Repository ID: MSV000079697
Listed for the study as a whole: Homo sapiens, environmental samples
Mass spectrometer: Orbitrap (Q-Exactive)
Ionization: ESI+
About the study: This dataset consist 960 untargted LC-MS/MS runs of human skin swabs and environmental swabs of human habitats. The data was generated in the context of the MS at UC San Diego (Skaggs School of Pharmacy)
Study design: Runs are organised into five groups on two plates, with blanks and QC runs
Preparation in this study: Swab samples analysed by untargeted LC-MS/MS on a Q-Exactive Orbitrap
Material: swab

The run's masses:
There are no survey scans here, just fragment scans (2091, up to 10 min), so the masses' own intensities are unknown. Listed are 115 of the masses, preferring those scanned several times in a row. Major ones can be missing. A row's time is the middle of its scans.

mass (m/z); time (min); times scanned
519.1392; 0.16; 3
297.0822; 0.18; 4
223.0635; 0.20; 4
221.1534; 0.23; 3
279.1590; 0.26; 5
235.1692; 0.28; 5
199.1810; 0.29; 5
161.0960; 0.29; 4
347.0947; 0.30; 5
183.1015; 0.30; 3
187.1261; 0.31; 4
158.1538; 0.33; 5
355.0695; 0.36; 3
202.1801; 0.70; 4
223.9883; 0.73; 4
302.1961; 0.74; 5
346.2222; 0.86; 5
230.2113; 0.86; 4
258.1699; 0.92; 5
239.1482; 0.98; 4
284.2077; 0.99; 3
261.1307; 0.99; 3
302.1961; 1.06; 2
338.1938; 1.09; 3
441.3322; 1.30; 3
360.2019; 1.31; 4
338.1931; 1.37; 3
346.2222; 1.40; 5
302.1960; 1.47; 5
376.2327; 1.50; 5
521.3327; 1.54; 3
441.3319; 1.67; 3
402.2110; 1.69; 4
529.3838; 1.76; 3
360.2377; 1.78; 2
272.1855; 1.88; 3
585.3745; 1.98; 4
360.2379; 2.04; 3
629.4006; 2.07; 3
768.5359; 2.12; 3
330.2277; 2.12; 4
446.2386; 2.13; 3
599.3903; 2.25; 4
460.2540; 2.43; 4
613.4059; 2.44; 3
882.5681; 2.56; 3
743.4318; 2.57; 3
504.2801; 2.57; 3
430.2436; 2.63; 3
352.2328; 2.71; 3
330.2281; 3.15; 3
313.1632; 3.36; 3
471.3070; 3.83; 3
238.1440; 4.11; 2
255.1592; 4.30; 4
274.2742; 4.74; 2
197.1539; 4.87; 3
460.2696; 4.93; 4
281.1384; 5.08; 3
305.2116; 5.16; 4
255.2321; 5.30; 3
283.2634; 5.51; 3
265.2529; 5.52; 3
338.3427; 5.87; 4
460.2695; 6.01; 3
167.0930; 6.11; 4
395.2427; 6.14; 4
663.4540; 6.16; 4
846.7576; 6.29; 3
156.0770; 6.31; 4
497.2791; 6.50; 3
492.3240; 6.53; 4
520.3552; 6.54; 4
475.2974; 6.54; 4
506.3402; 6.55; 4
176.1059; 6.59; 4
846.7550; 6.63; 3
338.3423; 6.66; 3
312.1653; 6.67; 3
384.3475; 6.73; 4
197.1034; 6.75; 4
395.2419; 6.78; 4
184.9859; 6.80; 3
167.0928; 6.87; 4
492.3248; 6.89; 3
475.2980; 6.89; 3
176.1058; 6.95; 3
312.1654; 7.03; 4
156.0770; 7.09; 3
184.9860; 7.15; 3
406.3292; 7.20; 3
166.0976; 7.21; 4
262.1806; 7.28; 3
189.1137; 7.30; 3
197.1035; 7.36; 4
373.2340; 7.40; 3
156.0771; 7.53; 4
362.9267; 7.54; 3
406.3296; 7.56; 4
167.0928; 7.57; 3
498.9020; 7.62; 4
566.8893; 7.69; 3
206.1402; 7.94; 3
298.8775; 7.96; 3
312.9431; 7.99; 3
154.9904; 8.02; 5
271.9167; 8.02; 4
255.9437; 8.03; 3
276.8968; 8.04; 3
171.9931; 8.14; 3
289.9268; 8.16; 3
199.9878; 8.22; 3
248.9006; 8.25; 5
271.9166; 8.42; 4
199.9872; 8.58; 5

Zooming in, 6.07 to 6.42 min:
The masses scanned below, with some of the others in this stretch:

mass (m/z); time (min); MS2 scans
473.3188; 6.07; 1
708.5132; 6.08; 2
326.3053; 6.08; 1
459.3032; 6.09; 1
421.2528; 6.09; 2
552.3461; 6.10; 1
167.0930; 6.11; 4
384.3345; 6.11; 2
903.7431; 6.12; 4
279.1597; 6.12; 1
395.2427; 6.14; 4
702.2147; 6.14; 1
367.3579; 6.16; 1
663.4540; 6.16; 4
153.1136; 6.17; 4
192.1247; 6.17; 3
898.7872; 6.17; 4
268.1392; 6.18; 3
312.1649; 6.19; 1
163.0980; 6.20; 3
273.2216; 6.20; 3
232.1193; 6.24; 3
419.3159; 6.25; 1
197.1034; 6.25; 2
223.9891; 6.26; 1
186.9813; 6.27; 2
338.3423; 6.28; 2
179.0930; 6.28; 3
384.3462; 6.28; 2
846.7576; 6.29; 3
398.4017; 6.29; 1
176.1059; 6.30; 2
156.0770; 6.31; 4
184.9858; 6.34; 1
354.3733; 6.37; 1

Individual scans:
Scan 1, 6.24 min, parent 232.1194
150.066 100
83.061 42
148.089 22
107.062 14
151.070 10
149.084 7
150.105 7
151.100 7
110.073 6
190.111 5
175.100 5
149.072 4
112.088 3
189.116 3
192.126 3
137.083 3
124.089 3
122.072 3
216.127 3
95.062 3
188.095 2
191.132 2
Tentative composition C11H14N5O+. Another ion of the same compound would help confirm this.
Peak assignments: m/z 83.061 C4H7N2+; m/z 149.072 C8H9N2O+ (loss of C3H5N3); m/z 150.066 C7H8N3O+ (loss of C4H6N2)

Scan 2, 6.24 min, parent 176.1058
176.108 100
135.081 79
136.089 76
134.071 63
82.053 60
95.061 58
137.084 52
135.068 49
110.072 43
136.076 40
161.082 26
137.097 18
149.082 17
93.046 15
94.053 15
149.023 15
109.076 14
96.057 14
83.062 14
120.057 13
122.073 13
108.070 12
Low-mass fragments fit 137.097 C9H13O+, 136.076 C8H10NO+, 135.081 C9H11O+, 134.071 C7H8N3+, 110.072 C5H8N3+, 109.076 C6H9N2+. Often a marker: 136.076 (tyrosine immonium), 110.072 (histidine immonium); isomers are possible.

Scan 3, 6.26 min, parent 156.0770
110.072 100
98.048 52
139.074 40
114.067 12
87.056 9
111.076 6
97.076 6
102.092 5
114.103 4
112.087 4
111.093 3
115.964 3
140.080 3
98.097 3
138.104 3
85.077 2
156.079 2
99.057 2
[M+H]+ of C6H9N3O2, probably histidine, NC(Cc1c[nH]cn1)C(=O)O.
Candidates for C6H9N3O2 [M+H]+, with the chance of each: histidine, NC(Cc1c[nH]cn1)C(=O)O: 75%; none of these: 25%
Peak assignments: m/z 87.056 C3H7N2O+ (loss of C3H3NO); m/z 97.076 C5H9N2+ (loss of CHNO2); m/z 110.072 C5H8N3+ histidine immonium; m/z 112.087 C5H10N3+ (loss of CO2); m/z 114.067 C4H8N3O+ (loss of C2H2O); m/z 139.074 C6H9N3O+•; m/z 156.079 C6H10N3O2+ precursor

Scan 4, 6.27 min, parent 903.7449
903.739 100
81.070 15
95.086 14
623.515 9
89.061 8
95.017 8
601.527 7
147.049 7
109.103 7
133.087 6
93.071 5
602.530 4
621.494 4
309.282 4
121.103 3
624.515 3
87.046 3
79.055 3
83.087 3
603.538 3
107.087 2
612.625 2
The ion is C57H100NaO6+. Another ion of the same compound would help confirm this.

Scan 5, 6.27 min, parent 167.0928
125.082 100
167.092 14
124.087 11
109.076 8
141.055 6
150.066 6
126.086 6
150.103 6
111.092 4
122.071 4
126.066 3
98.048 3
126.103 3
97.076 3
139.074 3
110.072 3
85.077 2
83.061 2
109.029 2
The ion is C7H11N4O+.
Peak assignments: m/z 109.076 C6H9N2+ (loss of CH2N2O); m/z 111.092 C6H11N2+ (loss of CN2O); m/z 122.071 C6H8N3+ (loss of CH3NO); m/z 124.087 C6H10N3+ (loss of HNCO); m/z 125.082 C5H9N4+ (loss of C2H2O); m/z 150.066 C7H8N3O+ (loss of NH3); m/z 167.092 C7H11N4O+ precursor

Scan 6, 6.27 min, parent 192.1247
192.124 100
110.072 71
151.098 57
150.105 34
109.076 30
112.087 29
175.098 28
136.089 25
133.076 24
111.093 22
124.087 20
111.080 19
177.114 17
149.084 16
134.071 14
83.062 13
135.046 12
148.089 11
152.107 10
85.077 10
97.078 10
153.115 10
The ion is C9H14N5+.
Peak assignments: m/z 109.076 C6H9N2+ (loss of C3H5N3); m/z 110.072 C5H8N3+ (loss of C4H6N2); m/z 112.087 C5H10N3+ (loss of C4H4N2); m/z 124.087 C6H10N3+ (loss of C3H4N2); m/z 133.076 C8H9N2+ (loss of CH5N3); m/z 134.071 C7H8N3+ (loss of C2H6N2); m/z 151.098 C7H11N4+ (loss of C2H3N); m/z 175.098 C9H11N4+ (loss of NH3); m/z 192.124 C9H14N5+ precursor

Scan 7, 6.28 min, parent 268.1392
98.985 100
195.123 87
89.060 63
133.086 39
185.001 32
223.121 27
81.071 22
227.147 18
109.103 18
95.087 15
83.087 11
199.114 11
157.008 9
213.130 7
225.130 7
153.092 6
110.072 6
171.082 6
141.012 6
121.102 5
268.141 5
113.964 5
Tentative composition C10H22NO7+. The call may need more than this one scan.
Peak assignments: m/z 81.071 C6H9+; m/z 83.087 C6H11+; m/z 89.060 C4H9O2+; m/z 95.087 C7H11+; m/z 121.102 C9H13+; m/z 133.086 C6H13O3+; m/z 153.092 C9H13O2+; m/z 195.123 C8H19O5+ (loss of C2H3NO2); m/z 268.141 C10H22NO7+ precursor

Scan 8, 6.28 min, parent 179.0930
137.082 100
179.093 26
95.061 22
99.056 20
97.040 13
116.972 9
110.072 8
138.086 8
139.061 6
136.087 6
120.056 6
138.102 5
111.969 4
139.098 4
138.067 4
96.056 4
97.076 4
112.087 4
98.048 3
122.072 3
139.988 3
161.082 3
The ion is C8H11N4O+.
Peak assignments: m/z 95.061 C5H7N2+ (loss of C3H4N2O); m/z 97.040 C4H5N2O+ (loss of C4H6N2); m/z 99.056 C4H7N2O+ (loss of C4H4N2); m/z 110.072 C5H8N3+ (loss of C3H3NO); m/z 120.056 C6H6N3+ (loss of C2H5NO); m/z 136.087 C7H10N3+ (loss of HNCO); m/z 137.082 C6H9N4+ (loss of C2H2O); m/z 139.061 C5H7N4O+ (loss of C3H4); m/z 179.093 C8H11N4O+ precursor

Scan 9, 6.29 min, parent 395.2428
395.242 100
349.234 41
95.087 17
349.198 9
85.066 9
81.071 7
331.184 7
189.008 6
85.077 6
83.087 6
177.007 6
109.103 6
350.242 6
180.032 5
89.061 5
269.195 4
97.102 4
Tentative composition C22H35O6+. This scan alone may not settle the call.

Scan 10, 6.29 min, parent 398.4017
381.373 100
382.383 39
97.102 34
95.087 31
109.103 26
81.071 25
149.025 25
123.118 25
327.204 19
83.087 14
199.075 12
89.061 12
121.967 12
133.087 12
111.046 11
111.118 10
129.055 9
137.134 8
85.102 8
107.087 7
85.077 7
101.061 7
Low-mass fragments fit 137.134 C10H17+, 129.055 C6H9O3+, 111.118 C8H15+, 107.087 C8H11+, 89.061 C4H9O2+, 85.102 C6H13+, 83.087 C6H11+.

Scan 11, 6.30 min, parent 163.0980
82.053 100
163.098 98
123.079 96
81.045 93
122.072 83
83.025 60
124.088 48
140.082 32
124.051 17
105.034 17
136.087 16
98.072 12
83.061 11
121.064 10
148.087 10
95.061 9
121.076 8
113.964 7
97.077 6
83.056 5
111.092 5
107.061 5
The ion is C8H11N4+.
Peak assignments: m/z 81.045 C4H5N2+ (loss of C4H6N2); m/z 83.061 C4H7N2+ (loss of C4H4N2); m/z 95.061 C5H7N2+ (loss of C3H4N2); m/z 97.077 C5H9N2+ (loss of C3H2N2); m/z 98.072 C4H8N3+ (loss of C4H3N); m/z 107.061 C6H7N2+ (loss of C2H4N2); m/z 121.064 C6H7N3+•; m/z 121.076 C7H9N2+ (loss of CH2N2); m/z 122.072 C6H8N3+ (loss of C2H3N); m/z 123.079 C6H9N3+•; m/z 124.088 C6H10N3+ (loss of C2HN); m/z 136.087 C7H10N3+ (loss of HCN); m/z 163.098 C8H11N4+ precursor

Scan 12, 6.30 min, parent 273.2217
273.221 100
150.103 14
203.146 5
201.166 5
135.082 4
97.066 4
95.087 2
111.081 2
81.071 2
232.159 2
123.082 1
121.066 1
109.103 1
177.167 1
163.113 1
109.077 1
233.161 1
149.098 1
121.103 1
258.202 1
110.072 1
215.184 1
Likely formula C19H28O ([M+H]+, ion C19H29O+).

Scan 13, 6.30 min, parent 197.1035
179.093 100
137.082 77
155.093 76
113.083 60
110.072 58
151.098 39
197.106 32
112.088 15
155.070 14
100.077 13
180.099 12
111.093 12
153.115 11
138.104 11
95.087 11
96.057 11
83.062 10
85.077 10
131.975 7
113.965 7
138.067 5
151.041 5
Likely formula C8H12N4O2 ([M+H]+, ion C8H13N4O2+).
Peak assignments: m/z 85.077 C4H9N2+; m/z 110.072 C5H8N3+ (loss of C3H5NO2); m/z 113.083 C4H9N4+ (loss of C4H4O2); m/z 137.082 C6H9N4+ (loss of C2H4O2); m/z 138.067 C6H8N3O+ (loss of C2H5NO); m/z 151.098 C7H11N4+ (loss of CH2O2); m/z 155.070 C6H9N3O2+•; m/z 155.093 C6H11N4O+ (loss of C2H2O); m/z 179.093 C8H11N4O+ (loss of H2O); m/z 197.106 C8H13N4O2+ precursor

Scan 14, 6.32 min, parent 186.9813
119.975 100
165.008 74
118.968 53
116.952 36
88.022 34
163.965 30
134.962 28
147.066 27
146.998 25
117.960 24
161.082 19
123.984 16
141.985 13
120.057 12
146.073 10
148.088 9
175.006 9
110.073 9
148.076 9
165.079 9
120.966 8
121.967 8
Reads as inorganic or metal-containing ion. This scan alone may not settle the call.

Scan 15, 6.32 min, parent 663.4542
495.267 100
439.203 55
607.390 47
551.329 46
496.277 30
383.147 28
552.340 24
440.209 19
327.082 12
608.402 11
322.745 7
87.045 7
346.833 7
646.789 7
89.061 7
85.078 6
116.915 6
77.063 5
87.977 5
[M+H]+ of Tris(2,4-di-tert-butylphenyl)phosphate (C42H63O4P); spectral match. CC(C)(C)c1ccc(OP(=O)(Oc2ccc(C(C)(C)C)cc2C(C)(C)C)Oc2ccc(C(C)(C)C)cc2C(C)(C)C)c(C(C)(C)C)c1.
Peak assignments: m/z 439.203 C26H32O4P+; m/z 495.267 C30H40O4P+; m/z 551.329 C34H48O4P+; m/z 607.390 C38H56O4P+ (loss of C4H8)

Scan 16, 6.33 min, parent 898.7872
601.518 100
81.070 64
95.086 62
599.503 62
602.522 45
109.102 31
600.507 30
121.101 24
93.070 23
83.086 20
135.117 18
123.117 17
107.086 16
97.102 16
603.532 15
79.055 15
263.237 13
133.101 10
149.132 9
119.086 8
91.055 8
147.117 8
Lipid: TG 54:5 (C57H100O6, [M+NH4]+).
Peak assignments: m/z 79.055 C6H7+; m/z 81.070 C6H9+; m/z 83.086 C6H11+; m/z 91.055 C7H7+; m/z 93.070 C7H9+; m/z 95.086 C7H11+; m/z 97.102 C7H13+; m/z 107.086 C8H11+; m/z 109.102 C8H13+; m/z 119.086 C9H11+; m/z 121.101 C9H13+; m/z 133.101 C10H13+; m/z 135.117 C10H15+; m/z 147.117 C11H15+; m/z 149.132 C11H17+; m/z 263.237 C18H31O+; m/z 599.503 C39H67O4+; m/z 601.518 C39H69O4+

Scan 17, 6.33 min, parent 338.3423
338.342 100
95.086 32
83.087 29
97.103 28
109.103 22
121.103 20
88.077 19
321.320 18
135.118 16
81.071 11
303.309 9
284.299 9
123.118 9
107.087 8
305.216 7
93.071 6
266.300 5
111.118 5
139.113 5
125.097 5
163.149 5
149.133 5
The ion is C22H44NO+. This scan alone may not settle the call.

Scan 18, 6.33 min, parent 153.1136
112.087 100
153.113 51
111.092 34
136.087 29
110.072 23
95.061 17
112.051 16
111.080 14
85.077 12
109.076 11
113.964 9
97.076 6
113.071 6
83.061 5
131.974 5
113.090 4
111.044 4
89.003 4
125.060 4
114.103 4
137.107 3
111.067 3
The ion is C7H13N4+.
Peak assignments: m/z 83.061 C4H7N2+ (loss of C3H6N2); m/z 85.077 C4H9N2+ (loss of C3H4N2); m/z 95.061 C5H7N2+ (loss of C2H6N2); m/z 97.076 C5H9N2+ (loss of C2H4N2); m/z 109.076 C6H9N2+ (loss of CH4N2); m/z 110.072 C5H8N3+ (loss of C2H5N); m/z 111.092 C6H11N2+ (loss of CH2N2); m/z 112.087 C5H10N3+ (loss of C2H3N); m/z 136.087 C7H10N3+ (loss of NH3); m/z 153.113 C7H13N4+ precursor

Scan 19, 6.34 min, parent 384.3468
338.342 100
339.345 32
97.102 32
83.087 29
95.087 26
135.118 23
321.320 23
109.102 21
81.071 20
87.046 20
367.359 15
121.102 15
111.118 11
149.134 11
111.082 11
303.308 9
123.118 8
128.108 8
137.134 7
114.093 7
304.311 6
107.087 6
Likely formula C23H45NO3 ([M+H]+, ion C23H46NO3+). This scan alone may not settle the call.
Peak assignments: m/z 97.102 C7H13+; m/z 107.087 C8H11+; m/z 109.102 C8H13+; m/z 111.082 C7H11O+; m/z 111.118 C8H15+; m/z 121.102 C9H13+; m/z 128.108 C7H14NO+; m/z 149.134 C11H17+; m/z 338.342 C22H44NO+ (loss of CH2O2)

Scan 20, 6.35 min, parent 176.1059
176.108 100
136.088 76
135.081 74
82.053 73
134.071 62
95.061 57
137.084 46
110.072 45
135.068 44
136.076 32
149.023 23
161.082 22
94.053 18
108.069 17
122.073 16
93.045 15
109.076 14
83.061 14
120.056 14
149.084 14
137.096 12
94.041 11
Low-mass fragments fit 134.071 C7H8N3+, 120.056 C6H6N3+, 110.072 C5H8N3+, 109.076 C6H9N2+. Often a marker: 110.072 (histidine immonium); isomers are possible.

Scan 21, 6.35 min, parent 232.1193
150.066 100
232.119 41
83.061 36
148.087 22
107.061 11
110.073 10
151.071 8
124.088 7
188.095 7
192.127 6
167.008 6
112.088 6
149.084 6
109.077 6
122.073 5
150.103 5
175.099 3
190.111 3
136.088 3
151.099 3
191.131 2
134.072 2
The ion is C11H14N5O+. Another ion of the same compound would help confirm this.
Peak assignments: m/z 83.061 C4H7N2+; m/z 107.061 C6H7N2+; m/z 109.077 C6H9N2+; m/z 112.088 C5H10N3+; m/z 148.087 C8H10N3+ (loss of C3H4N2O); m/z 150.066 C7H8N3O+ (loss of C4H6N2); m/z 150.103 C8H12N3+ (loss of C3H2N2O); m/z 232.119 C11H14N5O+ precursor

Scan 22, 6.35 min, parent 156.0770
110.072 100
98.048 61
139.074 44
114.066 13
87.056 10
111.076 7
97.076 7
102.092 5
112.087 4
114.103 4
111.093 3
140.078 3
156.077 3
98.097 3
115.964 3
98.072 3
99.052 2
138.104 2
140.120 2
[M+H]+ of C6H9N3O2, probably histidine, NC(Cc1c[nH]cn1)C(=O)O.
Candidates for C6H9N3O2 [M+H]+, with the chance of each: histidine, NC(Cc1c[nH]cn1)C(=O)O: 75%; none of these: 25%
Peak assignments: m/z 87.056 C3H7N2O+ (loss of C3H3NO); m/z 97.076 C5H9N2+ (loss of CHNO2); m/z 110.072 C5H8N3+ histidine immonium; m/z 112.087 C5H10N3+ (loss of CO2); m/z 114.066 C4H8N3O+ (loss of C2H2O); m/z 139.074 C6H9N3O+•; m/z 156.077 C6H10N3O2+ precursor

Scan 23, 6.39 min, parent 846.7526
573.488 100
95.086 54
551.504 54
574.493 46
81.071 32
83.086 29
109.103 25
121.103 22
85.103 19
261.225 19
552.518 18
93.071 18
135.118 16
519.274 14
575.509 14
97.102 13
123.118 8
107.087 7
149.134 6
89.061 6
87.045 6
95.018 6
triacylglycerol; TG 50:3; C53H96O6; [M+NH4]+. Only the total of carbons and double bonds is known.
Peak assignments: m/z 81.071 C6H9+; m/z 83.086 C6H11+; m/z 87.045 C4H7O2+; m/z 95.086 C7H11+; m/z 97.102 C7H13+; m/z 551.504 C35H67O4+; m/z 573.488 C37H65O4+

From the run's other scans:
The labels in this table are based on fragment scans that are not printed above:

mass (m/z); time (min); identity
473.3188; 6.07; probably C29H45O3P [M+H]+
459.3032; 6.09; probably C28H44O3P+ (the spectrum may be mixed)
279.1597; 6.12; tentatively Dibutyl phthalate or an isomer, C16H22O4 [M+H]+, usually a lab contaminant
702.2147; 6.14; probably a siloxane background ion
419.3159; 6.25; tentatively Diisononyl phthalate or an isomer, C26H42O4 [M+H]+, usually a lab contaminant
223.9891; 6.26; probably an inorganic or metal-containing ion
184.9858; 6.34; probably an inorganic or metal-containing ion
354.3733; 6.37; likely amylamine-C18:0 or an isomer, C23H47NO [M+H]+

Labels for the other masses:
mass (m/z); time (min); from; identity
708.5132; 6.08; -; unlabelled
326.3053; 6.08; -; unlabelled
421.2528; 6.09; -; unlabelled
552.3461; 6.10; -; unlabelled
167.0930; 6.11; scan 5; C7H11N4O+
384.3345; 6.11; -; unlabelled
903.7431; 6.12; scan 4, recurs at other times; probably C57H100NaO6+ (perhaps background, or a peak's tail)
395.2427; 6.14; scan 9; tentatively C22H35O6+
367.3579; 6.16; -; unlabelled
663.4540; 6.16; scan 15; putatively Tris(2,4-di-tert-butylphenyl)phosphate, C42H63O4P [M+H]+, usually a lab contaminant
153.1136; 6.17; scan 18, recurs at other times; C7H13N4+ (perhaps background, or a peak's tail)
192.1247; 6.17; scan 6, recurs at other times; C9H14N5+ (perhaps background, or a peak's tail)
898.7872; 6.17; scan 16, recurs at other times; TG 54:5, C57H100O6 [M+NH4]+ (perhaps background, or a peak's tail)
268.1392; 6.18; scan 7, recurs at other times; tentatively C10H22NO7+ (perhaps background, or a peak's tail)
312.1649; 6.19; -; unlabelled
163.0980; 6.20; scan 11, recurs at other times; C8H11N4+ (perhaps background, or a peak's tail)
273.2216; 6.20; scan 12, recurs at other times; probably C19H28O [M+H]+ (perhaps background, or a peak's tail)
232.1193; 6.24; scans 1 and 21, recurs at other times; tentatively C11H14N5O+ (perhaps background, or a peak's tail)
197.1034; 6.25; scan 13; probably C8H12N4O2 [M+H]+
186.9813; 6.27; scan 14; probably an inorganic or metal-containing ion
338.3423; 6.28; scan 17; probably C22H44NO+
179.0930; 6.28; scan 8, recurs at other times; C8H11N4O+ (perhaps background, or a peak's tail)
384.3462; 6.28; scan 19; probably C23H45NO3 [M+H]+
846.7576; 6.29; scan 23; TG 50:3, C53H96O6 [M+NH4]+
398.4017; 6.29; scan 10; unlabelled
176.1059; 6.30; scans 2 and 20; unlabelled
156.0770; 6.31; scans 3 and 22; likely histidine, C6H9N3O2 [M+H]+